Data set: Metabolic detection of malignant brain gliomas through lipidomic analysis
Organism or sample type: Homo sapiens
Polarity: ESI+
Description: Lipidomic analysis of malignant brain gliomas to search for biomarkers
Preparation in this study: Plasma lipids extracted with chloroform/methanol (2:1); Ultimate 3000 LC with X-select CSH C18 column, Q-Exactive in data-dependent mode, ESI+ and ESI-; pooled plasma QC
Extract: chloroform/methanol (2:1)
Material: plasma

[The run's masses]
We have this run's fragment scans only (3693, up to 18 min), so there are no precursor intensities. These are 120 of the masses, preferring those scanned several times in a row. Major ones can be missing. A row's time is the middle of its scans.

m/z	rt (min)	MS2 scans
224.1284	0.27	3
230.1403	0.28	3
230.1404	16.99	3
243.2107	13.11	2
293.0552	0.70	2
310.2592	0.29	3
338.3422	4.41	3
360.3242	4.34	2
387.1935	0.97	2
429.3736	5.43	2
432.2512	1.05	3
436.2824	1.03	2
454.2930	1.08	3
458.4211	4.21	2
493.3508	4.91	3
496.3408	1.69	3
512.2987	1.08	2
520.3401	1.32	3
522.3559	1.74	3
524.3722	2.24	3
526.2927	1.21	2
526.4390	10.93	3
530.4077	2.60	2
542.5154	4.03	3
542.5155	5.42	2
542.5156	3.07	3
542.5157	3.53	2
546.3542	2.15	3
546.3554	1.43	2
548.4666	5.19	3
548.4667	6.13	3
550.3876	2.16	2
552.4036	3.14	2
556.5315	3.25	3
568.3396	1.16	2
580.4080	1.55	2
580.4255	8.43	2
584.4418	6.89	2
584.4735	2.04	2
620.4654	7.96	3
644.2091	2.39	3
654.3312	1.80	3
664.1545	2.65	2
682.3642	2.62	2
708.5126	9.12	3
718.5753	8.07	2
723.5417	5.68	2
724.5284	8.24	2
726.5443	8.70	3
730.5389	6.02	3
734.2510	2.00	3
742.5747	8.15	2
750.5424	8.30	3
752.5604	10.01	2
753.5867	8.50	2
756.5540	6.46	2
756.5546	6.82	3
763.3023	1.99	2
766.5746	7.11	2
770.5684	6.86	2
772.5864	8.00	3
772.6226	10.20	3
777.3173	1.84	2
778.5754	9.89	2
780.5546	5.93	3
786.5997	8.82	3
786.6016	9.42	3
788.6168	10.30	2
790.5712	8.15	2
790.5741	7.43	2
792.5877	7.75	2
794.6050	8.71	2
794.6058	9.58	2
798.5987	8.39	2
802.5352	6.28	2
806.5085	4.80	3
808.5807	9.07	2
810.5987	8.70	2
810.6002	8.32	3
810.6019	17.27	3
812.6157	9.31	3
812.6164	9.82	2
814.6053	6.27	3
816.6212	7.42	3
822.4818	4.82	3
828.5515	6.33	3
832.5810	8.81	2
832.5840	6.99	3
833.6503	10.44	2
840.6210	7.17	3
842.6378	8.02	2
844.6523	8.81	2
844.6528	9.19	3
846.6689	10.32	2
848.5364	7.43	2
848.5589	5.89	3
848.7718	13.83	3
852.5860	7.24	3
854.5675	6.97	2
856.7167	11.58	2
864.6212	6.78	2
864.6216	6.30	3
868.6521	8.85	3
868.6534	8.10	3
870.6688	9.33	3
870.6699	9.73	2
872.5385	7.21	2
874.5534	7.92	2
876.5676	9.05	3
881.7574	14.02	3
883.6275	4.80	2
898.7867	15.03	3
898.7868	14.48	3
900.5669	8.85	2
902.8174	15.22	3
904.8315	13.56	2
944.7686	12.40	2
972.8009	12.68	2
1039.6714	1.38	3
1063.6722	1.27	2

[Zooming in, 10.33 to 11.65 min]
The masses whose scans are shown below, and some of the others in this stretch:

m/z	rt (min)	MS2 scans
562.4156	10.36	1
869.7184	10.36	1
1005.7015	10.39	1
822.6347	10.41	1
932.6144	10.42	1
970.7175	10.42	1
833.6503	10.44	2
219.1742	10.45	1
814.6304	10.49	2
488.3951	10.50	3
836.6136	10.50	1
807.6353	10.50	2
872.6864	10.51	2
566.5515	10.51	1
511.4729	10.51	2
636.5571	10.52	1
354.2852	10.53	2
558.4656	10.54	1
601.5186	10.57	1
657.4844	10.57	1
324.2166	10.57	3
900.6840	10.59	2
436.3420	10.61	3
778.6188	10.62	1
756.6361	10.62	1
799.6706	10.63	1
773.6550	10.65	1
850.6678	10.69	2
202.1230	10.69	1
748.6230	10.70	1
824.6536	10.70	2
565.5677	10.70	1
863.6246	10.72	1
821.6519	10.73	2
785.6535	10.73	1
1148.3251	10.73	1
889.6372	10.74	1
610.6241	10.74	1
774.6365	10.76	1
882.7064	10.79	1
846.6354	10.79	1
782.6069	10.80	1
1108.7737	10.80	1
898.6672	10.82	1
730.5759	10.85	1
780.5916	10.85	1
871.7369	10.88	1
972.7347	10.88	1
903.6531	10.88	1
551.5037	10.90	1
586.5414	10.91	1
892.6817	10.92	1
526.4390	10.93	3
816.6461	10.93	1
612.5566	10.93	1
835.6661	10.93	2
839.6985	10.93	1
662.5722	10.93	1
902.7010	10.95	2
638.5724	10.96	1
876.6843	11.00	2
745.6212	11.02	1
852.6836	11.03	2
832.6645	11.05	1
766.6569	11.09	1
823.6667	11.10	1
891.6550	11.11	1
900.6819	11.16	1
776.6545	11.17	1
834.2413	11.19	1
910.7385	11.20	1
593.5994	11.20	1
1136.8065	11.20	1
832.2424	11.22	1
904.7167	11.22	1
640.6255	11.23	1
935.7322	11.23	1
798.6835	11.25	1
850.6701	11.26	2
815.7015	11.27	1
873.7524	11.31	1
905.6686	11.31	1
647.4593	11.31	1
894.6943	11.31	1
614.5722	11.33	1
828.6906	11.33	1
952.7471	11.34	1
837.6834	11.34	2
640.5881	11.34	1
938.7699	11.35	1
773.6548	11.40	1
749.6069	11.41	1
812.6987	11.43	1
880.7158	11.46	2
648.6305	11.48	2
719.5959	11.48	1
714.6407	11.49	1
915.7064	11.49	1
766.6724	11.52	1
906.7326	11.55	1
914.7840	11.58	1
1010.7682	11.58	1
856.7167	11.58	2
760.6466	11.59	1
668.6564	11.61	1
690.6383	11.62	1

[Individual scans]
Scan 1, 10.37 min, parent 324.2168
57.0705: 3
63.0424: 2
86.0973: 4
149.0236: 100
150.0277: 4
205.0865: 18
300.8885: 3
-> [M+NH4]+ of C18H26O4; a weak lead is 2-O-(3-methylbutyl) 1-O-pentyl benzene-1,2-dicarboxylate, CCCCCOC(=O)c1ccccc1C(=O)OCCC(C)C or something close to it. Class: Benzene and substituted derivatives.
Fragment ions:
- 149.0236 C8H5O3+

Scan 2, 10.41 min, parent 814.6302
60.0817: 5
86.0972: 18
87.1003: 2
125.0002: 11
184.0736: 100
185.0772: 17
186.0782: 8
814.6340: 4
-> Fragments are those of a phosphatidylcholine. Mass fits PC 38:2, C46H88NO8P, as [M+H]+.
Fragment ions:
- 60.0817 C3H10N+
- 86.0972 C5H12N+
- 125.0002 C2H6O4P+
- 184.0736 C5H15NO4P+
- 814.6340 C46H89NO8P+ (precursor)

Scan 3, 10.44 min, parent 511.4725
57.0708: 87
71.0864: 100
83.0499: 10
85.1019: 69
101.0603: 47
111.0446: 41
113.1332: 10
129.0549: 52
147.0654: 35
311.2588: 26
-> The ion is C32H63O4+. Class: Fatty Acyls.
Fragment ions:
- 57.0708 C4H9+
- 71.0864 C5H11+
- 83.0499 C5H7O+
- 85.1019 C6H13+
- 101.0603 C5H9O2+
- 111.0446 C6H7O2+
- 113.1332 C8H17+
- 129.0549 C6H9O3+
- 147.0654 C6H11O4+
- 311.2588 C19H35O3+

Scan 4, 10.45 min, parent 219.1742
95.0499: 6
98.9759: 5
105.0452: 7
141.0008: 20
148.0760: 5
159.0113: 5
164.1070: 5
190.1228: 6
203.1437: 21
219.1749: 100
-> Best ion formula, uncertain: C15H23O+.

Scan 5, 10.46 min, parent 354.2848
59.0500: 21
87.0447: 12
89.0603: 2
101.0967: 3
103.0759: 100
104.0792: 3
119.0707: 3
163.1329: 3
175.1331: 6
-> Ion C17H40NO6+, likely [M+NH4]+ of C17H36O6; structure open. Class: Organooxygen compounds.
Candidates for C17H36O6 [M+NH4]+, with the chance of each:
- CCCCOCCOCCOCOCCOCCOCCCC, p=0.42
- other, p=0.58
Fragment ions:
- 59.0500 C3H7O+
- 87.0447 C4H7O2+
- 103.0759 C5H11O2+
- 175.1331 C9H19O3+

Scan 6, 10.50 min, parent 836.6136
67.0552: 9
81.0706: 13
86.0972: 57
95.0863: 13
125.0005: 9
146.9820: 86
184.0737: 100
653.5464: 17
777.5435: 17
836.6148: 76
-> Comes out with scan 2, and together they fit one molecule, C46H88NO8P, as [M+H]+ there and [M+Na]+ here. So this ion is probably C46H88NNaO8P+.
Fragment ions:
- 67.0552 C5H7+
- 81.0706 C6H9+
- 86.0972 C5H12N+
- 95.0863 C7H11+
- 146.9820 C2H5NaO4P+
- 777.5435 C43H79NaO8P+ (loss of C3H9N)
- 836.6148 C46H88NNaO8P+ (precursor)

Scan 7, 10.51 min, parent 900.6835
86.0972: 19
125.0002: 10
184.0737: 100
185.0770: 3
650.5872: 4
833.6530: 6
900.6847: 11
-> The ion is C54H95NO7P+. Class: Glycerophospholipids.
Fragment ions:
- 86.0972 C5H12N+
- 125.0002 C2H6O4P+
- 184.0737 C5H15NO4P+
- 900.6847 C54H95NO7P+ (precursor)

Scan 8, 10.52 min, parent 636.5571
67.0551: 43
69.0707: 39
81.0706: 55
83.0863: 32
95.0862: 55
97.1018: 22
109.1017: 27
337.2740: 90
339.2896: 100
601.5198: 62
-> Lipid: DG 18:1_18:2 (C39H70O5, [M+NH4]+). Double-bond positions are not determined.
Fragment ions:
- 67.0551 C5H7+
- 69.0707 C5H9+
- 81.0706 C6H9+
- 83.0863 C6H11+
- 95.0862 C7H11+
- 97.1018 C7H13+
- 109.1017 C8H13+
- 337.2740 C21H37O3+
- 339.2896 C21H39O3+
- 601.5198 C39H69O4+ (loss of H2O + NH3)

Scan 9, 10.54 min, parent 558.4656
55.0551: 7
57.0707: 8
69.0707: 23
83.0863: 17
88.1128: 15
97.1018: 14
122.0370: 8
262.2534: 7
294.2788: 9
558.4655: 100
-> By mass alone: 97.1018 C7H13+, 88.1128 C5H14N+, 83.0863 C6H11+, 69.0707 C5H9+, 57.0707 C4H9+, 55.0551 C4H7+. Tentative formulas, best first: C32H65NO4P+ 0.30. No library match.

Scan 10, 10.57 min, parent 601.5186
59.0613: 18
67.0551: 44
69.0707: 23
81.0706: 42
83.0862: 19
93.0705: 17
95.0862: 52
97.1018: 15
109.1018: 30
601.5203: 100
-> Comes out with scan 8, and together they fit one molecule, C39H70O5, as [M+NH4]+ there and [M+H-H2O]+ here. The ion is then C39H69O4+.
Fragment ions:
- 67.0551 C5H7+
- 69.0707 C5H9+
- 81.0706 C6H9+
- 83.0862 C6H11+
- 93.0705 C7H9+
- 95.0862 C7H11+
- 97.1018 C7H13+
- 109.1018 C8H13+
- 601.5203 C39H69O4+ (precursor)

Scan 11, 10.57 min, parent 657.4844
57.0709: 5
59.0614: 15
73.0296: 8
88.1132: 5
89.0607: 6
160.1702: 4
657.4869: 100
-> Appears at about the same time as scan 8, and the two masses fit one molecule, C39H70O5, as [M+NH4]+ there and [M+K]+ here. That would make the ion C39H70KO5+.

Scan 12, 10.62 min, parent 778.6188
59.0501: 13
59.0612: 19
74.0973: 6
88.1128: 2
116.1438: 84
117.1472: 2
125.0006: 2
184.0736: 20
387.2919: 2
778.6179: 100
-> [M+Na]+ of HexCer 38:1;O2, C44H85NO8. Another ion of the same compound would help confirm this.
Fragment ions:
- 59.0501 C3H7O+
- 74.0973 C4H12N+
- 116.1438 C7H18N+
- 778.6179 C44H85NNaO8+ (precursor)

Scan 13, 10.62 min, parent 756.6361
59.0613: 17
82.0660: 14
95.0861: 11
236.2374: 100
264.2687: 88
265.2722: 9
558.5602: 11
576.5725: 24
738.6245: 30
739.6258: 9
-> Appears at about the same time as scan 12, and the two masses fit one molecule, C44H85NO8, as [M+Na]+ there and [M+H]+ here. [M+H]+ of HexCer 38:1;O2, C44H85NO8 (rule-based lipid annotation). Only the total of carbons and double bonds is known.
Fragment ions:
- 82.0660 C5H8N+
- 95.0861 C7H11+
- 236.2374 C16H30N+
- 264.2687 C18H34N+
- 576.5725 C38H74NO2+
- 738.6245 C44H84NO7+ (loss of H2O)

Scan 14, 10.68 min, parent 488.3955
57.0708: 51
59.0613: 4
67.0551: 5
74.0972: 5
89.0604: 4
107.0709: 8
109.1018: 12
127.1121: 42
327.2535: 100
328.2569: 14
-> Best ion formula, uncertain: C27H54NO6+.
Fragment ions:
- 57.0708 C4H9+
- 67.0551 C5H7+
- 107.0709 C4H11O3+
- 109.1018 C8H13+
- 127.1121 C8H15O+
- 327.2535 C19H35O4+

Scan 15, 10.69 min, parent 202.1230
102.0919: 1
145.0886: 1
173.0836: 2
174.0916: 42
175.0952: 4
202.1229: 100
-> [M+H]+ of C13H15NO; best candidate, uncertain: 6-ethoxy-2,4-dimethylquinoline, CCOc1ccc2nc(C)cc(C)c2c1.
Candidates for C13H15NO [M+H]+, with the chance of each:
- 6-ethoxy-2,4-dimethylquinoline, CCOc1ccc2nc(C)cc(C)c2c1, p=0.67
- other, p=0.33
Fragment ions:
- 174.0916 C11H12NO+ (loss of C2H4)
- 202.1229 C13H16NO+ (precursor)

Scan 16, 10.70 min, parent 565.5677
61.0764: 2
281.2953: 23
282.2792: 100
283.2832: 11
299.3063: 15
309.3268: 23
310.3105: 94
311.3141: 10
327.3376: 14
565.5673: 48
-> Likely N-[2-(hexadecanoylamino)ethyl]octadecanamide, CCCCCCCCCCCCCCCCCC(=O)NCCNC(=O)CCCCCCCCCCCCCCC or a close isomer (C36H72N2O2, [M+H]+). Class: Fatty Acyls.
Fragment ions:
- 281.2953 C18H37N2+
- 282.2792 C18H36NO+
- 299.3063 C18H39N2O+
- 309.3268 C20H41N2+
- 310.3105 C20H40NO+
- 327.3376 C20H43N2O+
- 565.5673 C36H73N2O2+ (precursor)

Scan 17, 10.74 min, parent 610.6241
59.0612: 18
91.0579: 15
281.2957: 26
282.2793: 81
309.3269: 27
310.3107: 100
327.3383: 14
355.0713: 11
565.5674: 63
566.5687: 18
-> Losses from the precursor: C2H7N to 565.5674. By mass alone: 59.0612 C2H7N2+. Tentative formulas, best first: C38H80N3O2+ 0.37. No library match.

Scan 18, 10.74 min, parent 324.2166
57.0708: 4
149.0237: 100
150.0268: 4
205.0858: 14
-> [M+NH4]+ of C18H26O4; a weak lead is 2-O-(3-methylbutyl) 1-O-pentyl benzene-1,2-dicarboxylate, CCCCCOC(=O)c1ccccc1C(=O)OCCC(C)C or something close to it. Class: Benzene and substituted derivatives.
Fragment ions:
- 57.0708 C4H9+
- 149.0237 C8H5O3+

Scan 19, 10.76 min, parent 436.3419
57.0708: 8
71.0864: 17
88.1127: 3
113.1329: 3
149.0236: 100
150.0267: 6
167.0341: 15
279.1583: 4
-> Ion C26H46NO4+, likely [M+NH4]+ of C26H42O4; structure open. Class: Benzene and substituted derivatives.
Candidates for C26H42O4 [M+NH4]+, with the chance of each:
- Dinonyl phthalate, CCCCCCCCCOC(=O)c1ccccc1C(=O)OCCCCCCCCC, p=0.11
- Octyl decyl phthalate, CCCCCCCCCCOC(=O)c1ccccc1C(=O)OCCCCCCCC, p=0.05
- 1-O-heptyl 2-O-undecyl benzene-1,2-dicarboxylate, CCCCCCCCCCCOC(=O)c1ccccc1C(=O)OCCCCCCC, p=0.04
- bis(2-ethylheptyl) benzene-1,2-dicarboxylate, CCCCCC(CC)COC(=O)c1ccccc1C(=O)OCC(CC)CCCCC, p=0.03
- other, p=0.77
Fragment ions:
- 57.0708 C4H9+
- 71.0864 C5H11+
- 149.0236 C8H5O3+
- 167.0341 C8H7O4+

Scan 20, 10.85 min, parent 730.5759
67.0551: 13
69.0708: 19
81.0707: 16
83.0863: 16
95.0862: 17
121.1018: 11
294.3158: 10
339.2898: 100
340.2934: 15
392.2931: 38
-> [M+H]+ of PE O-36:2, C41H80NO7P.
Fragment ions:
- 67.0551 C5H7+
- 69.0708 C5H9+
- 81.0707 C6H9+
- 83.0863 C6H11+
- 95.0862 C7H11+
- 121.1018 C9H13+
- 294.3158 C20H40N+
- 339.2898 C21H39O3+
- 392.2931 C20H43NO4P+

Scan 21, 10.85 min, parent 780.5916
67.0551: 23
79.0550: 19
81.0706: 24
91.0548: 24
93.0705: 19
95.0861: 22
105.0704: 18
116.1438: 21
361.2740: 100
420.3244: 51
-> Ion C45H83NO7P+, likely [M+H]+ of C45H82NO7P; structure open. Class: Glycerophospholipids.
Fragment ions:
- 67.0551 C5H7+
- 79.0550 C6H7+
- 81.0706 C6H9+
- 91.0548 C7H7+
- 93.0705 C7H9+
- 95.0861 C7H11+
- 105.0704 C8H9+
- 116.1438 C7H18N+
- 361.2740 C23H37O3+
- 420.3244 C22H47NO4P+

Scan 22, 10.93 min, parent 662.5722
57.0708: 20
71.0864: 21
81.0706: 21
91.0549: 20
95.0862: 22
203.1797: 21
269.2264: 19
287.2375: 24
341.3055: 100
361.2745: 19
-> C41H72O5, [M+NH4]+: DG 18:0_20:4 or an isomer (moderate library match). Chain lengths come from the fragments; sn-positions and double-bond positions are open. Compound class: diacylglycerol.
Fragment ions:
- 91.0549 C7H7+
- 95.0862 C7H11+
- 203.1797 C15H23+
- 269.2264 C20H29+
- 287.2375 C20H31O+
- 341.3055 C21H41O3+
- 361.2745 C23H37O3+

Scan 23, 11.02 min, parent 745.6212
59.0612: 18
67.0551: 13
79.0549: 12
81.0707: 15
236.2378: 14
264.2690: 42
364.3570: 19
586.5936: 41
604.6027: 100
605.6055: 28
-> The ion is C42H86N2O6P+. Class: Organic phosphoric acids and derivatives.
Fragment ions:
- 59.0612 C2H7N2+
- 67.0551 C5H7+
- 79.0549 C6H7+
- 81.0707 C6H9+
- 236.2378 C16H30N+
- 264.2690 C18H34N+
- 586.5936 C40H76NO+
- 604.6027 C40H78NO2+

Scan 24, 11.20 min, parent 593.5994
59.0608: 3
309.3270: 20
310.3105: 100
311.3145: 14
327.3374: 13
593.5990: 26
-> Likely CCCCCCCCCCCCCCCCCC(=O)NCCNC(=O)CCCCCCCCCCCCCCCCC or a close isomer (C38H76N2O2, [M+H]+). Class: Fatty Acyls.
Fragment ions:
- 309.3270 C20H41N2+
- 310.3105 C20H40NO+
- 327.3374 C20H43N2O+
- 593.5990 C38H77N2O2+ (precursor)

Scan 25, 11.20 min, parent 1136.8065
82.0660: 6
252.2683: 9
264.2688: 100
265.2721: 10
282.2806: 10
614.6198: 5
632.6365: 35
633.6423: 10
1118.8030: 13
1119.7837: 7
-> Ion C60H114NO18+, likely [M+H]+ of C60H113NO18; structure open.
Candidates for C60H113NO18 [M+H]+, with the chance of each:
- CCCCCCCCCCCCCC=CC(O)C(COC1OC(CO)C(OC2OC(CO)C(OC3OC(CO)C(O)C(O)C3O)C(O)C2O)C(O)C1O)NC(=O)CCCCCCCCCCCCCCCCCCCCCCC, p=0.22
- CCCCCCCCCCCCCC=CC(O)C(COC1OC(CO)C(O)C(OC2OC(CO)C(O)C(O)C2O)C1OC1OC(CO)C(O)C(O)C1O)NC(=O)CCCCCCCCCCCCCCCCCCCCCCC, p=0.11
- CCCCCCCCCCCCCC=CC(O)C(COC1OC(COC2OC(CO)C(OC3OC(CO)C(O)C(O)C3O)C(O)C2O)C(O)C(O)C1O)NC(=O)CCCCCCCCCCCCCCCCCCCCCCC, p=0.09
- iGb3Cer d18:1/24:0, CCCCCCCCCCCCCC=CC(O)C(COC1OC(CO)C(OC2OC(CO)C(O)C(OC3OC(CO)C(O)C(O)C3O)C2O)C(O)C1O)NC(=O)CCCCCCCCCCCCCCCCCCCCCCC, p=0.08
- other, p=0.50
Fragment ions:
- 82.0660 C5H8N+
- 252.2683 C17H34N+
- 264.2688 C18H34N+
- 282.2806 C18H36NO+
- 632.6365 C42H82NO2+
- 1118.8030 C60H112NO17+ (loss of H2O)
- 1119.7837 C60H111O18+ (loss of NH3)

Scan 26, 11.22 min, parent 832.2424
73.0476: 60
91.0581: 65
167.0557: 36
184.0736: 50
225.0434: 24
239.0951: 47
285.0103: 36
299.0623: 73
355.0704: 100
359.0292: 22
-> Reads as siloxane background ion.

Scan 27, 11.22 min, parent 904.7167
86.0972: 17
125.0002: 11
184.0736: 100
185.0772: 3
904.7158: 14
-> Ion C54H99NO7P+, likely [M+H]+ of C54H98NO7P; structure open.
Fragment ions:
- 86.0972 C5H12N+
- 125.0002 C2H6O4P+
- 184.0736 C5H15NO4P+
- 904.7158 C54H99NO7P+ (precursor)

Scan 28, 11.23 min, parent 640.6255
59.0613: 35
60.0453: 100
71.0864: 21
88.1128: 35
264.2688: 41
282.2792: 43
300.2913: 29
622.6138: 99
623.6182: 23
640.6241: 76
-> A weak lead: Cer 40:0;O3, C40H81NO4, [M+H]+.
Fragment ions:
- 60.0453 C2H6NO+
- 71.0864 C5H11+
- 88.1128 C5H14N+
- 264.2688 C18H34N+
- 282.2792 C18H36NO+
- 300.2913 C18H38NO2+
- 622.6138 C40H80NO3+ (loss of H2O)
- 640.6241 C40H82NO4+ (precursor)

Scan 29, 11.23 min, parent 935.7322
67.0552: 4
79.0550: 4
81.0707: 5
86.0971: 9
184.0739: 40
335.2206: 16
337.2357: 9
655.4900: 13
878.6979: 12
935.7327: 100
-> By mass alone: 86.0971 C5H12N+, 81.0707 C6H9+, 79.0550 C6H7+, 67.0552 C5H7+. No formula scored well. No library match.

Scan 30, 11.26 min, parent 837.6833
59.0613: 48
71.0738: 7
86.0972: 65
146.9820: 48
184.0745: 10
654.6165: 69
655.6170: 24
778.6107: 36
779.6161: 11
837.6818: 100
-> Ion C47H95N2NaO6P+, likely [M+Na]+ of C47H95N2O6P; structure open. Class: Sphingolipids.
Fragment ions:
- 59.0613 C2H7N2+
- 86.0972 C5H12N+
- 146.9820 C2H5NaO4P+
- 778.6107 C44H86NNaO6P+ (loss of C3H9N)
- 837.6818 C47H95N2NaO6P+ (precursor)

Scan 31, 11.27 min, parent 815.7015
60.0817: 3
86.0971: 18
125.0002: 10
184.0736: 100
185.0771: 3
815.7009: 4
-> Elutes with scan 30, and the two masses fit one molecule, C47H95N2O6P, as [M+Na]+ there and [M+H]+ here. Lipid: SM 42:1;O2 (C47H95N2O6P, [M+H]+).
Fragment ions:
- 86.0971 C5H12N+
- 125.0002 C2H6O4P+
- 184.0736 C5H15NO4P+
- 815.7009 C47H96N2O6P+ (precursor)

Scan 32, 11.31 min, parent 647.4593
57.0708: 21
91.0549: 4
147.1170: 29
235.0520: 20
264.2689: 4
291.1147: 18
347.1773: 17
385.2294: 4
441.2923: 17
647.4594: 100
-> [M+H]+ of C42H63O3P; best candidate, uncertain: Irgafos 168, CC(C)(C)c1ccc(OP(Oc2ccc(C(C)(C)C)cc2C(C)(C)C)Oc2ccc(C(C)(C)C)cc2C(C)(C)C)c(C(C)(C)C)c1. Class: Benzene and substituted derivatives.
Candidates for C42H63O3P [M+H]+, with the chance of each:
- Irgafos 168, CC(C)(C)c1ccc(OP(Oc2ccc(C(C)(C)C)cc2C(C)(C)C)Oc2ccc(C(C)(C)C)cc2C(C)(C)C)c(C(C)(C)C)c1, p=0.50
- tris(3,5-ditert-butylphenyl) phosphite, CC(C)(C)c1cc(OP(Oc2cc(C(C)(C)C)cc(C(C)(C)C)c2)Oc2cc(C(C)(C)C)cc(C(C)(C)C)c2)cc(C(C)(C)C)c1, p=0.07
- other, p=0.43
Fragment ions:
- 57.0708 C4H9+
- 91.0549 C7H7+
- 147.1170 C11H15+
- 235.0520 C12H12O3P+
- 291.1147 C16H20O3P+
- 347.1773 C20H28O3P+
- 647.4594 C42H64O3P+ (precursor)

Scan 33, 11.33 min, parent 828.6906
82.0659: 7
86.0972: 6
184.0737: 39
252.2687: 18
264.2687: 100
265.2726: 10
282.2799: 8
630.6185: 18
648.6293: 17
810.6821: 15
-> Losses from the precursor: H2O to 810.6821, C6H12O6 to 648.6293. By mass alone: 86.0972 C5H12N+, 82.0659 C5H8N+. No formula scored well. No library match.

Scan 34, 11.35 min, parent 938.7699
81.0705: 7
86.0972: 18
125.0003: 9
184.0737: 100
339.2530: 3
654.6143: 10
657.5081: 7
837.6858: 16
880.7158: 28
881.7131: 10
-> By mass alone: 86.0972 C5H12N+, 81.0705 C6H9+. No formula scored well. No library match.

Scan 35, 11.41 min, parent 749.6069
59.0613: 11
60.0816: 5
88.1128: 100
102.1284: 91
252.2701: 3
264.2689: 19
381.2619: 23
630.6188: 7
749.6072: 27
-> Best ion formula, uncertain: C47H82NaO5+. Another ion of the same compound would help confirm this. Some main peaks are unassigned, so the spectrum may be mixed.

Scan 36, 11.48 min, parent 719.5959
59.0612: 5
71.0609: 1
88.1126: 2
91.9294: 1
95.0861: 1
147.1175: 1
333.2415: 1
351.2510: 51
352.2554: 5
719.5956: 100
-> Ion C46H80NaO4+, likely [M+Na]+ of C46H80O4; structure open.
Fragment ions:
- 351.2510 C19H36NaO4+
- 719.5956 C46H80NaO4+ (precursor)

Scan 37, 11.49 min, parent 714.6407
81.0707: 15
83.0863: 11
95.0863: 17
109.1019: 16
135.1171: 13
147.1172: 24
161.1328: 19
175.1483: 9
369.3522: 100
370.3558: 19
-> Comes out with scan 36, and together they fit one molecule, C46H80O4, as [M+Na]+ there and [M+NH4]+ here. So this ion is probably C46H84NO4+.
Fragment ions:
- 81.0707 C6H9+
- 83.0863 C6H11+
- 95.0863 C7H11+
- 109.1019 C8H13+
- 135.1171 C10H15+
- 147.1172 C11H15+
- 161.1328 C12H17+
- 175.1483 C13H19+
- 369.3522 C27H45+

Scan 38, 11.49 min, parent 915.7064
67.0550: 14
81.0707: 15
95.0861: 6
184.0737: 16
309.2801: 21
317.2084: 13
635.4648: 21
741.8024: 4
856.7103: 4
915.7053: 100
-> By mass alone: 95.0861 C7H11+, 81.0707 C6H9+, 67.0550 C5H7+. No formula scored well. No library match.

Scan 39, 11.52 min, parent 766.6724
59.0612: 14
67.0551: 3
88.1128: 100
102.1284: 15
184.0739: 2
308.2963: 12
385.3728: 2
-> Best ion formula, uncertain: C50H88NO4+. A better scan would help confirm this.
Fragment ions:
- 308.2963 C20H38NO+

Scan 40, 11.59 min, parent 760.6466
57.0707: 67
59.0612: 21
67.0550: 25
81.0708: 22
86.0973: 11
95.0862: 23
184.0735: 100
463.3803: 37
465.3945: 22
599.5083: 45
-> Formula only (level 4): ion C47H86NO6+; adduct uncertain.
Fragment ions:
- 57.0707 C4H9+
- 67.0550 C5H7+
- 81.0708 C6H9+
- 86.0973 C5H12N+
- 95.0862 C7H11+
- 463.3803 C29H51O4+
- 465.3945 C29H53O4+
- 599.5083 C39H67O4+

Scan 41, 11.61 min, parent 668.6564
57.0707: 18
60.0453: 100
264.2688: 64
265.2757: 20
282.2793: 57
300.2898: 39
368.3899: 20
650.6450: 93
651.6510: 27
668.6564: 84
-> Likely the lipid Cer 42:0;O3 (C42H85NO4, [M+H]+).
Fragment ions:
- 57.0707 C4H9+
- 60.0453 C2H6NO+
- 264.2688 C18H34N+
- 282.2793 C18H36NO+
- 300.2898 C18H38NO2+
- 368.3899 C24H50NO+
- 650.6450 C42H84NO3+ (loss of H2O)
- 668.6564 C42H86NO4+ (precursor)

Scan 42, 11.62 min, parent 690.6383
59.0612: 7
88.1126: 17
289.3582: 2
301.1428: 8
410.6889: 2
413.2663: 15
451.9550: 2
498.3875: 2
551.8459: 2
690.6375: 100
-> Elutes with scan 41, and the two masses fit one molecule, C42H85NO4, as [M+H]+ there and [M+Na]+ here. From this scan alone: By mass alone: 88.1126 C5H14N+, 59.0612 C2H7N2+. No formula scored well. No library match.

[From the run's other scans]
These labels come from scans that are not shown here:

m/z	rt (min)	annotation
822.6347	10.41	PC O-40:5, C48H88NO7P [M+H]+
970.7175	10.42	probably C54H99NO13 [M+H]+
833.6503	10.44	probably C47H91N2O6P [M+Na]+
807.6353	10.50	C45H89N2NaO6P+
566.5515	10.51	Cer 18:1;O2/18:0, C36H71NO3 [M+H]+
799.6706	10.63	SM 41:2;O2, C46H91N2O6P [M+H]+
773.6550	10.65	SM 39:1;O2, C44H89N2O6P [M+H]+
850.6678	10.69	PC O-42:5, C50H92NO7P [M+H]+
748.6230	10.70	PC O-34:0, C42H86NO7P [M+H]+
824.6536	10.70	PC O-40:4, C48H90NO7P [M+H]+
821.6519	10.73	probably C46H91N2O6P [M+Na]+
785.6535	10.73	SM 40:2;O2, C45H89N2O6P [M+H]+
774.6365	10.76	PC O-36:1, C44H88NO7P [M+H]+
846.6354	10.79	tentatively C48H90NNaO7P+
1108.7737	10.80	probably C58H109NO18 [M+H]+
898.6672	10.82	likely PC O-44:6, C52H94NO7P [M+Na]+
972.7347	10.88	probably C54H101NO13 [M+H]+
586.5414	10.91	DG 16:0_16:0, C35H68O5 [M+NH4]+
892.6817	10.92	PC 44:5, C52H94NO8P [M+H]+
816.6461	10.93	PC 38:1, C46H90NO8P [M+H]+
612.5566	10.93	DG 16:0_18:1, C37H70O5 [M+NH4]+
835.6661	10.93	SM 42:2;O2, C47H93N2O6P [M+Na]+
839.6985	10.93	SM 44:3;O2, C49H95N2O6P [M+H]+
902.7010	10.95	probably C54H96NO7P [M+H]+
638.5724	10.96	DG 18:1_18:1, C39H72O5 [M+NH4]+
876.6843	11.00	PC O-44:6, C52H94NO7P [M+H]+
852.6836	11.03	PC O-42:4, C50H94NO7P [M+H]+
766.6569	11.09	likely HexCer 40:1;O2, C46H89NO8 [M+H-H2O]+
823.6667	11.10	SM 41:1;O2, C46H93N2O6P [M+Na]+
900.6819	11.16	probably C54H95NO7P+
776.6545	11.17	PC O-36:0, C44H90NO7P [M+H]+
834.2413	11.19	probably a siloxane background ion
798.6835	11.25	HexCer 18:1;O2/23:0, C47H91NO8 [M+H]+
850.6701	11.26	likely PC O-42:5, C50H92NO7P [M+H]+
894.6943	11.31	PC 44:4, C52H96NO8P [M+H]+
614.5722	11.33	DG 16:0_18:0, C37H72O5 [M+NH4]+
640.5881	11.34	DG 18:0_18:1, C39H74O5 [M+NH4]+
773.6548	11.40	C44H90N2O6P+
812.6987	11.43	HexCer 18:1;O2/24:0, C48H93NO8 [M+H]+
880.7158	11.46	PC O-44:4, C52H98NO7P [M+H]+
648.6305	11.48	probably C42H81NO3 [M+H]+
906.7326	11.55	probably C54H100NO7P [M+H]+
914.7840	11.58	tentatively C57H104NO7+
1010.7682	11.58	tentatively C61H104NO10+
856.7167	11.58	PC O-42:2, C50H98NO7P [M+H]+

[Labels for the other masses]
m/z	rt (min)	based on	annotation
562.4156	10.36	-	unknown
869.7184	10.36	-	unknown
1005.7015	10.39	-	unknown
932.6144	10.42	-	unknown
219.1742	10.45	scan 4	tentatively C15H23O+
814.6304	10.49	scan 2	PC 38:2, C46H88NO8P [M+H]+
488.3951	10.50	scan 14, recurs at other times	tentatively C27H54NO6+ (perhaps background, or a peak's tail)
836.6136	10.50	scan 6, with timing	probably [M+Na]+ of the molecule that gives 814.6304 (PC 38:2)
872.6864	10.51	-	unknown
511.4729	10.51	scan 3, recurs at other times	C32H63O4+ (perhaps background, or a peak's tail)
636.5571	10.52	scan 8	DG 18:1_18:2, C39H70O5 [M+NH4]+
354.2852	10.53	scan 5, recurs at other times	probably C17H36O6 [M+NH4]+ (perhaps background, or a peak's tail)
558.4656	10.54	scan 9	unknown
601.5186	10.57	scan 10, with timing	probably [M+H-H2O]+ of the molecule that gives 636.5571 (DG 18:1_18:2)
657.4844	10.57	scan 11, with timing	probably [M+K]+ of the molecule that gives 636.5571 (DG 18:1_18:2)
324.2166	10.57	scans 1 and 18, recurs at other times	tentatively 2-O-(3-methylbutyl) 1-O-pentyl benzene-1,2-dicarboxylate or an isomer, C18H26O4 [M+NH4]+, usually a lab contaminant (perhaps background, or a peak's tail)
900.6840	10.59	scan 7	C54H95NO7P+
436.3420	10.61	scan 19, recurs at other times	probably C26H42O4 [M+NH4]+ (perhaps background, or a peak's tail)
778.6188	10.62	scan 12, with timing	probably [M+Na]+ of the molecule that gives 756.6361 (HexCer 38:1;O2)
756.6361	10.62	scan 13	HexCer 38:1;O2, C44H85NO8 [M+H]+
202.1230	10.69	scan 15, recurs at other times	tentatively 6-ethoxy-2,4-dimethylquinoline, C13H15NO [M+H]+ (perhaps background, or a peak's tail)
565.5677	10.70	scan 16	likely N-[2-(hexadecanoylamino)ethyl]octadecanamide or an isomer, C36H72N2O2 [M+H]+, usually a lab contaminant
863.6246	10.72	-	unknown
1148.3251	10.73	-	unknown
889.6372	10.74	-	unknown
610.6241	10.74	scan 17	unknown
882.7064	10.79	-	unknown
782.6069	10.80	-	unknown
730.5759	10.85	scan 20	PE O-36:2, C41H80NO7P [M+H]+
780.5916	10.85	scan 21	probably C45H82NO7P [M+H]+
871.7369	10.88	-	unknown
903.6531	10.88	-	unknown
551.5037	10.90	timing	probably [M+H-H2O]+ of the molecule that gives 586.5414 (DG 16:0_16:0)
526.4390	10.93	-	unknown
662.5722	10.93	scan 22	tentatively DG 18:0_20:4 or an isomer, C41H72O5 [M+NH4]+
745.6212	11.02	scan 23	C42H86N2O6P+
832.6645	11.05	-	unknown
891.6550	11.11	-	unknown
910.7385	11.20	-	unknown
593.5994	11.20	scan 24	likely CCCCCCCCCCCCCCCCCC(=O)NCCNC(=O)CCCCCCCCCCCCCCCCC or an isomer, C38H76N2O2 [M+H]+, usually a lab contaminant
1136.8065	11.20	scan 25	probably C60H113NO18 [M+H]+
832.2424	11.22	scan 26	probably a siloxane background ion
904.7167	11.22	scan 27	probably C54H98NO7P [M+H]+
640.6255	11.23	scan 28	tentatively Cer 40:0;O3, C40H81NO4 [M+H]+
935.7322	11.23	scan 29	unknown
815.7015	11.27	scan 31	SM 42:1;O2, C47H95N2O6P [M+H]+
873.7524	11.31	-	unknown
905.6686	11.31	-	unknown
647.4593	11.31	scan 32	tentatively Irgafos 168, C42H63O3P [M+H]+, usually a lab contaminant
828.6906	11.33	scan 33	unknown
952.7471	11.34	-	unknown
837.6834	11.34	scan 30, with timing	probably [M+Na]+ of the molecule that gives 815.7015 (SM 42:1;O2)
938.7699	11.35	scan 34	unknown
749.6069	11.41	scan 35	tentatively C47H82NaO5+ (the spectrum may be mixed)
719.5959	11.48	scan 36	probably C46H80O4 [M+Na]+
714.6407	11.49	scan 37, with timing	probably [M+NH4]+ of the molecule that gives 719.5959 (C46H80O4)
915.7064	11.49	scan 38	unknown
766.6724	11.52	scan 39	tentatively C50H88NO4+
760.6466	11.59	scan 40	C47H86NO6+
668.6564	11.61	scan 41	likely Cer 42:0;O3, C42H85NO4 [M+H]+
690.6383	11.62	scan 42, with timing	probably [M+Na]+ of the molecule that gives 668.6564 (likely Cer 42:0;O3)

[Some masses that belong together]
- At 10.49 min, 2 masses probably come from one molecule, PC 38:2 (C46H88NO8P): 814.6304 [M+H]+ and 836.6136 [M+Na]+.
- At 10.52 min, 3 masses probably come from one molecule, DG 18:1_18:2 (C39H70O5): 636.5571 [M+NH4]+, 657.4844 [M+K]+ and 601.5186 [M+H-H2O]+.
- At 10.62 min, 2 masses probably come from one molecule, HexCer 38:1;O2 (C44H85NO8): 756.6361 [M+H]+ and 778.6188 [M+Na]+.
- At 10.91 min, 2 masses probably come from one molecule, DG 16:0_16:0 (C35H68O5): 586.5414 [M+NH4]+ and 551.5037 [M+H-H2O]+.
- At 11.27 min, 2 masses probably come from one molecule, SM 42:1;O2 (C47H95N2O6P): 815.7015 [M+H]+ and 837.6834 [M+Na]+.
- At 11.48 min, 2 masses probably come from one molecule, C46H80O4: 719.5959 [M+Na]+ and 714.6407 [M+NH4]+.
- At 11.61 min, 2 masses probably come from one molecule, likely Cer 42:0;O3 (C42H85NO4): 668.6564 [M+H]+ and 690.6383 [M+Na]+.